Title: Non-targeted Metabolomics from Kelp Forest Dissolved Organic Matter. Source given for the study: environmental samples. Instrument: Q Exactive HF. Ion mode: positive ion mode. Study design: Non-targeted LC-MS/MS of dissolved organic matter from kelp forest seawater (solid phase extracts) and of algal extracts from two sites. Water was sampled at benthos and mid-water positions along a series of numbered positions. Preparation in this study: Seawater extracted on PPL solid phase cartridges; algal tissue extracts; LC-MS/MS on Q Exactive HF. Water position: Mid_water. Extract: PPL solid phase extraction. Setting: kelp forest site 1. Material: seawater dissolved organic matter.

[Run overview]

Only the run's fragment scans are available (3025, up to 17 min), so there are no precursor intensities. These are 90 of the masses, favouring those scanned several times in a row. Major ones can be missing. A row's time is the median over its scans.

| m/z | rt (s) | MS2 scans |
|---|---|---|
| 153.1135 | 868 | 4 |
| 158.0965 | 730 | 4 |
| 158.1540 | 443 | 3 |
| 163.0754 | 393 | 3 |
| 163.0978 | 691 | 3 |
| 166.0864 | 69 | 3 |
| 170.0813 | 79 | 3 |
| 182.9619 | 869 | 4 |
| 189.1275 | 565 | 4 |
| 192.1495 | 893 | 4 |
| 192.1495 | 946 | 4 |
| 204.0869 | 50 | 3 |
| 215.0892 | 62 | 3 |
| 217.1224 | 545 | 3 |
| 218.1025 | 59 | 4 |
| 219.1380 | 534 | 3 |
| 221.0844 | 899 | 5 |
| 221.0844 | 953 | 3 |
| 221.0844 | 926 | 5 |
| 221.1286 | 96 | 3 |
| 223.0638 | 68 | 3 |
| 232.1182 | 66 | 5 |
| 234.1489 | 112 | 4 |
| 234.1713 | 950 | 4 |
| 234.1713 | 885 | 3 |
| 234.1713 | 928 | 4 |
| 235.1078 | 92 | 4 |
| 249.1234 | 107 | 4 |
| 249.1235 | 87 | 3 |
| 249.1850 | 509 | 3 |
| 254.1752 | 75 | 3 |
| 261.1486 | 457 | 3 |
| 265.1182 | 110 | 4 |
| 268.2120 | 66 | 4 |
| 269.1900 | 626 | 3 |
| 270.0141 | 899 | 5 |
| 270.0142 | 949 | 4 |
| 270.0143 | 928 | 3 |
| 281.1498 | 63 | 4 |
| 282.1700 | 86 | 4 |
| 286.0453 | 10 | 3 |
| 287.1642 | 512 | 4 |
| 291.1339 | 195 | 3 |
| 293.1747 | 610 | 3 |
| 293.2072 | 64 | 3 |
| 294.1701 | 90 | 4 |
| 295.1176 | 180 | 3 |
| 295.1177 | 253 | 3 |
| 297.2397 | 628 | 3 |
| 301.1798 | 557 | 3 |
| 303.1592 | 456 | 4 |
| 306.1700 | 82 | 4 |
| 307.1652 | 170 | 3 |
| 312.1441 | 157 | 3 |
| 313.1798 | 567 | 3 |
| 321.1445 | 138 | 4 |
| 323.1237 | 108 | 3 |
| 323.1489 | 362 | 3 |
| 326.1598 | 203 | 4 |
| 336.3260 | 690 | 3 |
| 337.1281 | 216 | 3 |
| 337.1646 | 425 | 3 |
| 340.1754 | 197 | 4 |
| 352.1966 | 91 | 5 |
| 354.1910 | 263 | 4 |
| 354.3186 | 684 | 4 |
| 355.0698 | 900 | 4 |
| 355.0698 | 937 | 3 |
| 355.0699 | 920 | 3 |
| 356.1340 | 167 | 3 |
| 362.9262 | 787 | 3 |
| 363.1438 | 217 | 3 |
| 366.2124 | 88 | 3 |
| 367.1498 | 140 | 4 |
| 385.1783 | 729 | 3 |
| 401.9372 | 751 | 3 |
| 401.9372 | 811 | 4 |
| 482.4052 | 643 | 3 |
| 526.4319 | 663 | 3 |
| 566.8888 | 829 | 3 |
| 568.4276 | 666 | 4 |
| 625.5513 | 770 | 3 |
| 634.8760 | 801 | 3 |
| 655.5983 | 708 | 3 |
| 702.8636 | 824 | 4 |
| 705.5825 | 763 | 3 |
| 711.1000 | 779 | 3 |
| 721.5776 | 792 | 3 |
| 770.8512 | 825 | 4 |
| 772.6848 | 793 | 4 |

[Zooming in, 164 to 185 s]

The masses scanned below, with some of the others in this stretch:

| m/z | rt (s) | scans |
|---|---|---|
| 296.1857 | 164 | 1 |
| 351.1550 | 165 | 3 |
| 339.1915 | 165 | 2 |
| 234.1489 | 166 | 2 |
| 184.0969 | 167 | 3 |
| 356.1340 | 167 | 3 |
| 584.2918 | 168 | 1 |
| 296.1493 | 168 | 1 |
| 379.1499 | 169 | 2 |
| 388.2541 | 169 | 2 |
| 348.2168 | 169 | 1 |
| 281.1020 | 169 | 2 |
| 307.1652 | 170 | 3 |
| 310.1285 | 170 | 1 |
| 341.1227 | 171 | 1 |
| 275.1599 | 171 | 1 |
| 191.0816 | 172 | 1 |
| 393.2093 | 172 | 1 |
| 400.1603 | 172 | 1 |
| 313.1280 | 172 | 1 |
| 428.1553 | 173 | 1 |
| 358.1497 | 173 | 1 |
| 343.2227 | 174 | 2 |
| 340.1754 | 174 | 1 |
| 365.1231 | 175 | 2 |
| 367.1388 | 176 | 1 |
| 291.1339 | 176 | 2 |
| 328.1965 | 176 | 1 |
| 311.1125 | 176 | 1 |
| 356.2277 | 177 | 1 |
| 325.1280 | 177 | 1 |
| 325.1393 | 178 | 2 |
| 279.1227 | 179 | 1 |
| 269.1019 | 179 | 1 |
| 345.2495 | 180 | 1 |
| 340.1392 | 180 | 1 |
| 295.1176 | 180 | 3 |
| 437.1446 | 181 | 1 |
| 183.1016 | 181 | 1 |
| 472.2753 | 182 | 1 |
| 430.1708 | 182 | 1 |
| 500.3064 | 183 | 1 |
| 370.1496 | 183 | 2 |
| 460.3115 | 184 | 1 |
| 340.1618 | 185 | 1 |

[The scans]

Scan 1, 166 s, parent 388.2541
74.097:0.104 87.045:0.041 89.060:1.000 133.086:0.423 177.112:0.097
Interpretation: Octaethylene glycol, OCCOCCOCCOCCOCCOCCOCCOCCO; C16H34O9, [M+NH4]+. No standard was run. (p = 0.91). Class: Organooxygen compounds.
Assigned peaks:
  87.045 = C4H7O2+
  89.060 = C4H9O2+ (piece *CCOCCO)
  133.086 = C6H13O3+ (piece *CCOCCOCCO)
  177.112 = C8H17O4+ (piece *CCOCCOCCOCCO)
Candidates for C16H34O9 [M+NH4]+, with the chance of each:
  Octaethylene glycol, OCCOCCOCCOCCOCCOCCOCCOCCO: 0.91
  something else: 0.09

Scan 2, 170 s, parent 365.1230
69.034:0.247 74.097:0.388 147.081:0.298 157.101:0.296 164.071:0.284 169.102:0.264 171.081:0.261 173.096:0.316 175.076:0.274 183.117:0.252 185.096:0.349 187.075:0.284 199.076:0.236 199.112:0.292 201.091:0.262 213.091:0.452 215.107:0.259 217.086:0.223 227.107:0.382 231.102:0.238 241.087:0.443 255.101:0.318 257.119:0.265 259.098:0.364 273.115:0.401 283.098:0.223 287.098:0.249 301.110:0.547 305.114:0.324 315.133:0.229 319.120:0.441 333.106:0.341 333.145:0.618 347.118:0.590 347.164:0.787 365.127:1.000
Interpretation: Ion formula probably C18H21O8+. (p = 0.65).
Assigned peaks:
  69.034 = C4H5O+
  147.081 = C10H11O+
  157.101 = C12H13+
  169.102 = C13H13+
  171.081 = C12H11O+
  173.096 = C12H13O+
  175.076 = C11H11O2+
  183.117 = C14H15+
  185.096 = C13H13O+
  187.075 = C12H11O2+
  199.076 = C13H11O2+
  199.112 = C14H15O+
  201.091 = C13H13O2+
  213.091 = C14H13O2+
  215.107 = C14H15O2+
  217.086 = C13H13O3+
  227.107 = C15H15O2+
  231.102 = C14H15O3+
  241.087 = C15H13O3+
  255.101 = C16H15O3+
  257.119 = C16H17O3+
  259.098 = C15H15O4+
  365.127 = C18H21O8+ precursor

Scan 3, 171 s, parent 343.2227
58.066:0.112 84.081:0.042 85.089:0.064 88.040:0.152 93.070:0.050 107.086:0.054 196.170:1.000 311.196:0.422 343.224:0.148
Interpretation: Losses from the precursor: CH4O to 311.196. Fragments with one fitting formula: 107.086 C8H11+, 88.040 C3H6NO2+, 58.066 C3H8N+.

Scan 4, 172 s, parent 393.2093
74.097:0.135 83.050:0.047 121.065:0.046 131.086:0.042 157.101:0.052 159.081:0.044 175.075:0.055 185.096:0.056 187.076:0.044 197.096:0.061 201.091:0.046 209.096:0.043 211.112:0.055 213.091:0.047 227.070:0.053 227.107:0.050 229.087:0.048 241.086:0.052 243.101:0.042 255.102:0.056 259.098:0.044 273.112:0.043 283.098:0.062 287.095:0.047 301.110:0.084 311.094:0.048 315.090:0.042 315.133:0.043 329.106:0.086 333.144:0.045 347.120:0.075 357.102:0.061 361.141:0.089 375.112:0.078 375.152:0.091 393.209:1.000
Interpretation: Comes out with scan 1, and together they fit one molecule, C16H34O9, as [M+NH4]+ there and [M+Na]+ here. That would make the ion C16H34NaO9+.

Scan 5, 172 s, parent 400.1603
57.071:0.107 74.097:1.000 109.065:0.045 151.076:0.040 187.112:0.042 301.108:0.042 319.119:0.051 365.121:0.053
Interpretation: Ion formula probably C18H26NO9+. (p = 0.73).
Assigned peaks:
  57.071 = C4H9+
  74.097 = C4H12N+
  109.065 = C7H9O+
  151.076 = C9H11O2+
  187.112 = C13H15O+
  301.108 = C17H17O5+
  319.119 = C17H19O6+

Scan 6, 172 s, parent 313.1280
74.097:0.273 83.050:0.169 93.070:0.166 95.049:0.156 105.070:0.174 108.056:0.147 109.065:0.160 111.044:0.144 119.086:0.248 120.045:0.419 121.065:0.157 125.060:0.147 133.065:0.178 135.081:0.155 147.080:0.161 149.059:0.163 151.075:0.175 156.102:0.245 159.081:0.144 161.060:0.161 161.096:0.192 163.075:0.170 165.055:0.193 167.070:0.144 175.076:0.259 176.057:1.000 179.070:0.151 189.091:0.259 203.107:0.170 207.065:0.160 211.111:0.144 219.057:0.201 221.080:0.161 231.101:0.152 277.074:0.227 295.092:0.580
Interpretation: Ion C15H21O7+, likely [M+H]+ of C15H20O7; structure open. (p = 0.80).
Assigned peaks:
  83.050 = C5H7O+
  93.070 = C7H9+
  95.049 = C6H7O+
  105.070 = C8H9+
  109.065 = C7H9O+
  111.044 = C6H7O2+
  119.086 = C9H11+
  121.065 = C8H9O+
  125.060 = C7H9O2+
  133.065 = C9H9O+
  135.081 = C9H11O+
  147.080 = C10H11O+
  149.059 = C9H9O2+
  151.075 = C9H11O2+
  159.081 = C11H11O+
  161.060 = C10H9O2+
  161.096 = C11H13O+
  163.075 = C10H11O2+
  165.055 = C9H9O3+
  167.070 = C9H11O3+
  175.076 = C11H11O2+
  179.070 = C10H11O3+
  189.091 = C12H13O2+
  203.107 = C13H15O2+
  231.101 = C14H15O3+
Candidates for C15H20O7 [M+H]+, with the chance of each:
  Nivalenol, CC1=CC2OC3C(O)C(O)C(C)(C34CO4)C2(CO)C(O)C1=O: 0.24
  something else: 0.76

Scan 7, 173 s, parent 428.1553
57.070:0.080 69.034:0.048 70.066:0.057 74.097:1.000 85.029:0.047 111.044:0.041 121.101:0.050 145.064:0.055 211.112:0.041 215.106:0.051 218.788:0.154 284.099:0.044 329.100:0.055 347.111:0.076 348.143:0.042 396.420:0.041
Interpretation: Fragments with one fitting formula: 74.097 C4H12N+, 70.066 C4H8N+, 57.070 C4H9+.

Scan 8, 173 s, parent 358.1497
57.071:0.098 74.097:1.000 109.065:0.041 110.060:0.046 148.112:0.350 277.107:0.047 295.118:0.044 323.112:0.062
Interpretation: Ion formula probably C16H24NO8+. (p = 0.68).
Assigned peaks:
  57.071 = C4H9+
  109.065 = C7H9O+
  295.118 = C15H19O6+ (CH5NO2 lost)

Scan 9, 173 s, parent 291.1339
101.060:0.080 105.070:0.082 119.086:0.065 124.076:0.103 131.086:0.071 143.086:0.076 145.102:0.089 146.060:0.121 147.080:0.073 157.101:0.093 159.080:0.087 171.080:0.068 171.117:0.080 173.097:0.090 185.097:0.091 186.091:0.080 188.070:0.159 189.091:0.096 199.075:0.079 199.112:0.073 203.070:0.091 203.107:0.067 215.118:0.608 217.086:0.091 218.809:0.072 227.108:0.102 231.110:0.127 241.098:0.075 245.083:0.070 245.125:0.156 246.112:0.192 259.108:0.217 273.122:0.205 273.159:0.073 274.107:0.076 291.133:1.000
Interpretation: The ion is C15H19N2O4+. (p = 0.99).
Assigned peaks:
  101.060 = C5H9O2+
  105.070 = C8H9+
  119.086 = C9H11+
  124.076 = C7H10NO+
  131.086 = C10H11+
  143.086 = C11H11+
  145.102 = C11H13+
  146.060 = C9H8NO+
  147.080 = C10H11O+
  157.101 = C12H13+
  159.080 = C11H11O+
  171.080 = C12H11O+
  171.117 = C13H15+
  173.097 = C12H13O+
  185.097 = C13H13O+
  186.091 = C12H12NO+
  188.070 = C11H10NO2+
  189.091 = C12H13O2+
  199.075 = C13H11O2+ (C2H8N2O2 lost)
  199.112 = C14H15O+ (CH4N2O3 lost)
  203.070 = C12H11O3+ (C3H8N2O lost)
  203.107 = C13H15O2+ (C2H4N2O2 lost)
  215.118 = C13H15N2O+ (C2H4O3 lost)
  217.086 = C13H13O3+ (C2H6N2O lost)
  241.098 = C14H13N2O2+
  259.108 = C14H15N2O3+ (CH4O lost)
  274.107 = C15H16NO4+ (NH3 lost)
  291.133 = C15H19N2O4+ precursor

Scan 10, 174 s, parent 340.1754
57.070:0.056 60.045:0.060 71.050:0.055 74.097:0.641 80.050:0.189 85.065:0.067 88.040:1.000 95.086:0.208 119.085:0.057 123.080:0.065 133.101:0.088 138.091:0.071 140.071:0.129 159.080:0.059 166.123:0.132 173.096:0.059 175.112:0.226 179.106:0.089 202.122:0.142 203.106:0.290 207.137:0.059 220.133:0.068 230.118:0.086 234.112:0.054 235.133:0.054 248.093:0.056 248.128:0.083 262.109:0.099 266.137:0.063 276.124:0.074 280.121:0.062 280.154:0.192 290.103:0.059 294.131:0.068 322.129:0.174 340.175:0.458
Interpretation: The ion is C17H26NO6+. (p = 0.99).
Assigned peaks:
  57.070 = C4H9+
  60.045 = C2H6NO+
  71.050 = C4H7O+
  74.097 = C4H12N+
  80.050 = C5H6N+
  85.065 = C5H9O+
  88.040 = C3H6NO2+
  95.086 = C7H11+
  119.085 = C9H11+
  123.080 = C8H11O+
  133.101 = C10H13+
  138.091 = C8H12NO+
  140.071 = C7H10NO2+
  159.080 = C11H11O+
  166.123 = C10H16NO+
  173.096 = C12H13O+
  175.112 = C12H15O+
  179.106 = C11H15O2+
  202.122 = C13H16NO+
  203.106 = C13H15O2+
  220.133 = C13H18NO2+
  230.118 = C14H16NO2+
  235.133 = C14H19O3+
  248.128 = C14H18NO3+ (C3H8O3 lost)
  262.109 = C14H16NO4+
  276.124 = C15H18NO4+
  340.175 = C17H26NO6+ precursor

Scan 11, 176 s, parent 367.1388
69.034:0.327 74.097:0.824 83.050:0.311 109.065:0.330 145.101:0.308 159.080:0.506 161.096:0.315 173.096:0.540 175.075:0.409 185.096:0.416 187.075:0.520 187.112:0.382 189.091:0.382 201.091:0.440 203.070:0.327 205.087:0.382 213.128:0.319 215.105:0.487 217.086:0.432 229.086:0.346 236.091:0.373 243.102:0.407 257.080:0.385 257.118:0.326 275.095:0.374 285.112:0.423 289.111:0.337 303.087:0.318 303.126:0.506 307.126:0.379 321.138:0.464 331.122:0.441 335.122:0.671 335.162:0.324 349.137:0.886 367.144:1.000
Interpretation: Ion C18H23O8+, likely [M+H]+ of C18H22O8; structure open. (p = 0.92).
Assigned peaks:
  69.034 = C4H5O+
  83.050 = C5H7O+
  109.065 = C7H9O+
  145.101 = C11H13+
  159.080 = C11H11O+
  161.096 = C11H13O+
  173.096 = C12H13O+
  175.075 = C11H11O2+
  185.096 = C13H13O+
  187.075 = C12H11O2+
  187.112 = C13H15O+
  189.091 = C12H13O2+
  201.091 = C13H13O2+
  203.070 = C12H11O3+
  205.087 = C12H13O3+
  213.128 = C15H17O+
  217.086 = C13H13O3+
  229.086 = C14H13O3+
  243.102 = C15H15O3+
  257.118 = C16H17O3+
  285.112 = C17H17O4+
  303.087 = C16H15O6+
  367.144 = C18H23O8+ precursor

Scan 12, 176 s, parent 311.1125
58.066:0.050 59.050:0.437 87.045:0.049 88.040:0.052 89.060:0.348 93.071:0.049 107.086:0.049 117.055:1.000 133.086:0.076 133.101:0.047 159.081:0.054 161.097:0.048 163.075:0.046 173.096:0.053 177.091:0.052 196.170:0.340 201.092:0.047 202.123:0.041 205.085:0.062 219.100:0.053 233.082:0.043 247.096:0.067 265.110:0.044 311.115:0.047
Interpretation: Ion C15H19O7+, likely [M+H]+ of C15H18O7; structure open. (p = 0.79).
Assigned peaks:
  59.050 = C3H7O+
  87.045 = C4H7O2+
  89.060 = C4H9O2+
  93.071 = C7H9+
  107.086 = C8H11+
  117.055 = C5H9O3+
  133.086 = C6H13O3+
  133.101 = C10H13+
  159.081 = C11H11O+
  161.097 = C11H13O+
  163.075 = C10H11O2+
  173.096 = C12H13O+
  177.091 = C11H13O2+
  201.092 = C13H13O2+
  233.082 = C13H13O4+ (C2H6O3 lost)
  247.096 = C14H15O4+ (CH2O2 + H2O lost)
  311.115 = C15H19O7+ precursor

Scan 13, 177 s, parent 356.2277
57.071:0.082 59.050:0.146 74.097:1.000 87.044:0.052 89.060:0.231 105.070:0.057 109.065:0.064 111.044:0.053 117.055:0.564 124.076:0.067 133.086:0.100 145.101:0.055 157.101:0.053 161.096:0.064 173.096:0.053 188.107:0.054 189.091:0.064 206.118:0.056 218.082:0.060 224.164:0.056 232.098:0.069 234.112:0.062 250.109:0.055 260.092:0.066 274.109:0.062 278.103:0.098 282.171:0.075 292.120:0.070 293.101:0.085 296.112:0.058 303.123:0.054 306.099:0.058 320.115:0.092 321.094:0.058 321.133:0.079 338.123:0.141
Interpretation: Ion formula probably C15H34NO8+. The call may need more than this one scan. (p = 0.65).
Assigned peaks:
  57.071 = C4H9+
  59.050 = C3H7O+
  87.044 = C4H7O2+
  89.060 = C4H9O2+
  105.070 = C8H9+
  109.065 = C7H9O+
  111.044 = C6H7O2+
  117.055 = C5H9O3+
  133.086 = C6H13O3+
  145.101 = C11H13+
  157.101 = C12H13+
  161.096 = C11H13O+
  173.096 = C12H13O+
  188.107 = C12H14NO+
  189.091 = C12H13O2+
  224.164 = C13H22NO2+

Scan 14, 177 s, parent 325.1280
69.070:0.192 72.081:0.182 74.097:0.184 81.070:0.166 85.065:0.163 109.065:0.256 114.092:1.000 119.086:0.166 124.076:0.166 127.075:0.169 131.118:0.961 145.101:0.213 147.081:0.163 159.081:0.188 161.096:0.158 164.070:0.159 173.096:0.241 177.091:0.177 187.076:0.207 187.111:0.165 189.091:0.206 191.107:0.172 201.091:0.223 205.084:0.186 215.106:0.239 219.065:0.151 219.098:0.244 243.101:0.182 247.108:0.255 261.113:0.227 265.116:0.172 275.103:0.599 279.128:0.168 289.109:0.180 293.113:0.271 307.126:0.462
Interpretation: Ion C16H21O7+, likely [M+H]+ of C16H20O7; structure open.

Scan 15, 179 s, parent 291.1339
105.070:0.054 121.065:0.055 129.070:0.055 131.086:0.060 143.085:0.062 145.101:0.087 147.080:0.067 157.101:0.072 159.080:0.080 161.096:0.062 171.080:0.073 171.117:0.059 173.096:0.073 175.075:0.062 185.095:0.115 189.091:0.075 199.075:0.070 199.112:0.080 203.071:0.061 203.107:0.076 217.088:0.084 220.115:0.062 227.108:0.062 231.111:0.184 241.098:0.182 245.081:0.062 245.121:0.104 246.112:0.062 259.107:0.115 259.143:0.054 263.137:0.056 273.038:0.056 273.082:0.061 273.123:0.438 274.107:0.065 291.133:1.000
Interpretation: The ion is C15H19N2O4+. (p = 1.00).
Assigned peaks:
  105.070 = C8H9+
  121.065 = C8H9O+
  129.070 = C10H9+
  131.086 = C10H11+
  143.085 = C11H11+
  145.101 = C11H13+
  147.080 = C10H11O+
  157.101 = C12H13+
  159.080 = C11H11O+
  161.096 = C11H13O+
  171.080 = C12H11O+
  171.117 = C13H15+
  173.096 = C12H13O+
  175.075 = C11H11O2+
  189.091 = C12H13O2+
  199.112 = C14H15O+ (CH4N2O3 lost)
  203.071 = C12H11O3+ (C3H8N2O lost)
  203.107 = C13H15O2+ (C2H4N2O2 lost)
  241.098 = C14H13N2O2+
  245.081 = C14H13O4+ (CH6N2 lost)
  273.123 = C15H17N2O3+ (H2O lost)
  274.107 = C15H16NO4+ (NH3 lost)
  291.133 = C15H19N2O4+ precursor

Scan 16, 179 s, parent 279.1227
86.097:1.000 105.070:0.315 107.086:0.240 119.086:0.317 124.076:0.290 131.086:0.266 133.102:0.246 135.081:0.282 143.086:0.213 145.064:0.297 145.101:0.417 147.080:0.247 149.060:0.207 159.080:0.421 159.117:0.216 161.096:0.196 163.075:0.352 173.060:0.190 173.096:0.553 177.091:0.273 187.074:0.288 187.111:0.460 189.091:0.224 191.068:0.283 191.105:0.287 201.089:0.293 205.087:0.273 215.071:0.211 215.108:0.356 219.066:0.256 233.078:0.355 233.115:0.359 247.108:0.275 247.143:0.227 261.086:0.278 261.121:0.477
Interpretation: Losses from the precursor: CH2O2 + H2O to 215.108, C5H8O4 to 147.080. Fragments with one fitting formula: 173.096 C12H13O+, 159.080 C11H11O+, 147.080 C10H11O+, 143.086 C11H11+, 135.081 C9H11O+, 133.102 C10H13+, 131.086 C10H11+, 124.076 C7H10NO+, 119.086 C9H11+, 107.086 C8H11+, 105.070 C8H9+, 86.097 C5H12N+. Possible markers: 86.097 (leucine or isoleucine immonium).

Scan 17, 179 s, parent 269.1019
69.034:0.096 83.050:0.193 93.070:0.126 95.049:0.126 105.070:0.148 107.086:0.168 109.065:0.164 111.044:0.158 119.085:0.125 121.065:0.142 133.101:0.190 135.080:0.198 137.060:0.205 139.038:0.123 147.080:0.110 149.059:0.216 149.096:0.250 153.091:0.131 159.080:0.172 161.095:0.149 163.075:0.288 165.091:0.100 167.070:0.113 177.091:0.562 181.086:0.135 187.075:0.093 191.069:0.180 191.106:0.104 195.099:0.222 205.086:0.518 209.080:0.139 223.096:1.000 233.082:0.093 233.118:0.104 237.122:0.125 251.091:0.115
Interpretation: Ion C13H17O6+, likely [M+H]+ of C13H16O6; structure open. (p = 0.85).
Assigned peaks:
  69.034 = C4H5O+
  83.050 = C5H7O+
  93.070 = C7H9+
  95.049 = C6H7O+
  105.070 = C8H9+
  107.086 = C8H11+
  109.065 = C7H9O+
  111.044 = C6H7O2+
  119.085 = C9H11+
  121.065 = C8H9O+
  133.101 = C10H13+
  135.080 = C9H11O+
  137.060 = C8H9O2+
  139.038 = C7H7O3+
  147.080 = C10H11O+
  149.059 = C9H9O2+
  149.096 = C10H13O+
  153.091 = C9H13O2+
  159.080 = C11H11O+
  163.075 = C10H11O2+
  165.091 = C10H13O2+
  167.070 = C9H11O3+
  177.091 = C11H13O2+ (C2H4O4 lost)
  181.086 = C10H13O3+ (C3H4O3 lost)
  187.075 = C12H11O2+
  191.106 = C12H15O2+ (CH2O4 lost)
  205.086 = C12H13O3+ (CH2O2 + H2O lost)
  209.080 = C11H13O4+ (C2H4O2 lost)
  233.082 = C13H13O4+ (2 H2O lost)
  251.091 = C13H15O5+ (H2O lost)

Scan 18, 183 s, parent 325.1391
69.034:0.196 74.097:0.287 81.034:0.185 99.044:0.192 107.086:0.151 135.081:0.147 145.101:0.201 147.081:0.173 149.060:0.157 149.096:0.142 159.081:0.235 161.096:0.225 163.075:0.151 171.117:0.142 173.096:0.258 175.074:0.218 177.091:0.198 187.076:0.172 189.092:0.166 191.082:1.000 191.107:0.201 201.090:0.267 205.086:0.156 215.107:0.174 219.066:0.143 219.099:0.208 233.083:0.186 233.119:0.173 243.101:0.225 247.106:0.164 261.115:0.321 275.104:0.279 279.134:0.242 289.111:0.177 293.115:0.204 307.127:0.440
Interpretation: Ion formula probably C15H21N2O6+. (p = 0.57).
Assigned peaks:
  69.034 = C4H5O+
  74.097 = C4H12N+
  81.034 = C5H5O+
  99.044 = C5H7O2+
  107.086 = C8H11+
  135.081 = C9H11O+
  145.101 = C11H13+
  147.081 = C10H11O+
  149.060 = C9H9O2+
  149.096 = C10H13O+
  159.081 = C11H11O+
  163.075 = C10H11O2+
  171.117 = C13H15+
  173.096 = C12H13O+
  177.091 = C11H13O2+
  187.076 = C12H11O2+
  189.092 = C12H13O2+
  191.082 = C10H11N2O2+
  191.107 = C12H15O2+
  205.086 = C12H13O3+
  215.107 = C14H15O2+
  219.066 = C12H11O4+
  219.099 = C8H15N2O5+
  233.119 = C14H17O3+ (CH4N2O3 lost)
  275.104 = C14H15N2O4+
  279.134 = C14H19N2O4+ (CH2O2 lost)

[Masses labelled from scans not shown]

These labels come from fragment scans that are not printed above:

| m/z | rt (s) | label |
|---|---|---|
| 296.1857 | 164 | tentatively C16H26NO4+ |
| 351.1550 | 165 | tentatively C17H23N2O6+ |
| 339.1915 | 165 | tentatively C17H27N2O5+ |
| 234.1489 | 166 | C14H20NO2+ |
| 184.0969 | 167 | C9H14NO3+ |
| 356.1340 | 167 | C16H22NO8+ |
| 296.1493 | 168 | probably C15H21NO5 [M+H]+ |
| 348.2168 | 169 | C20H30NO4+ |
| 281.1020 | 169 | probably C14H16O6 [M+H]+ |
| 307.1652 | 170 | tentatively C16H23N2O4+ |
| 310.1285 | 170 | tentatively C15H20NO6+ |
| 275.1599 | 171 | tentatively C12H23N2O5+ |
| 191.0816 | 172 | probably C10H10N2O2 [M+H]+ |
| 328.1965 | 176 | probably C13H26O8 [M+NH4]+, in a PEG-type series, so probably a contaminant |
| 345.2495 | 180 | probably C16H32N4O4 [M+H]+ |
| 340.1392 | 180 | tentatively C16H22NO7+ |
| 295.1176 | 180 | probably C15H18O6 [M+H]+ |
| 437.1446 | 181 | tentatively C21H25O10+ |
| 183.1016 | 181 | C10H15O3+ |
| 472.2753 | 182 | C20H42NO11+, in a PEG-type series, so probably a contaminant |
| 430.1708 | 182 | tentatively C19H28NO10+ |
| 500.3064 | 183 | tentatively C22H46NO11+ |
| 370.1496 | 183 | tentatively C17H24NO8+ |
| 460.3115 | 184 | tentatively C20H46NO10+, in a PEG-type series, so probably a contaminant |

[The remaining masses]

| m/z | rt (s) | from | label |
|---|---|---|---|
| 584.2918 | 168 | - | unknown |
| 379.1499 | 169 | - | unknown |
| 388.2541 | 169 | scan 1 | Octaethylene glycol, C16H34O9 [M+NH4]+, usually a lab contaminant |
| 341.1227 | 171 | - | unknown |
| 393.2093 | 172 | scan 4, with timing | probably [M+Na]+ of the molecule that gives 388.2541 (Octaethylene glycol), usually a lab contaminant |
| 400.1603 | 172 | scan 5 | tentatively C18H26NO9+ |
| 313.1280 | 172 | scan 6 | probably C15H20O7 [M+H]+ |
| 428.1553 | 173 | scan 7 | unknown |
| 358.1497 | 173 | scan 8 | tentatively C16H24NO8+ |
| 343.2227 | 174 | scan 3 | unknown |
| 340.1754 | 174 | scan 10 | C17H26NO6+ |
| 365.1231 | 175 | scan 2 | tentatively C18H21O8+ |
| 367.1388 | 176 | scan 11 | probably C18H22O8 [M+H]+ |
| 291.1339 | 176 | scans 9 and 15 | C15H19N2O4+ |
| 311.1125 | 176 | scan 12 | probably C15H18O7 [M+H]+ |
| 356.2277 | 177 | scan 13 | tentatively C15H34NO8+ |
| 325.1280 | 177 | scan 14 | probably C16H20O7 [M+H]+ |
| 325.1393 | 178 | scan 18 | tentatively C15H21N2O6+ |
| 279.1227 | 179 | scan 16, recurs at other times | unknown (perhaps background, or a peak's tail) |
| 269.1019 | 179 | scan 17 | probably C13H16O6 [M+H]+ |
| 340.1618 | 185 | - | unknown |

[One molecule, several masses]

- At 169 s, 2 masses probably come from one molecule, Octaethylene glycol (C16H34O9), usually a lab contaminant: 388.2541 [M+NH4]+ and 393.2093 [M+Na]+.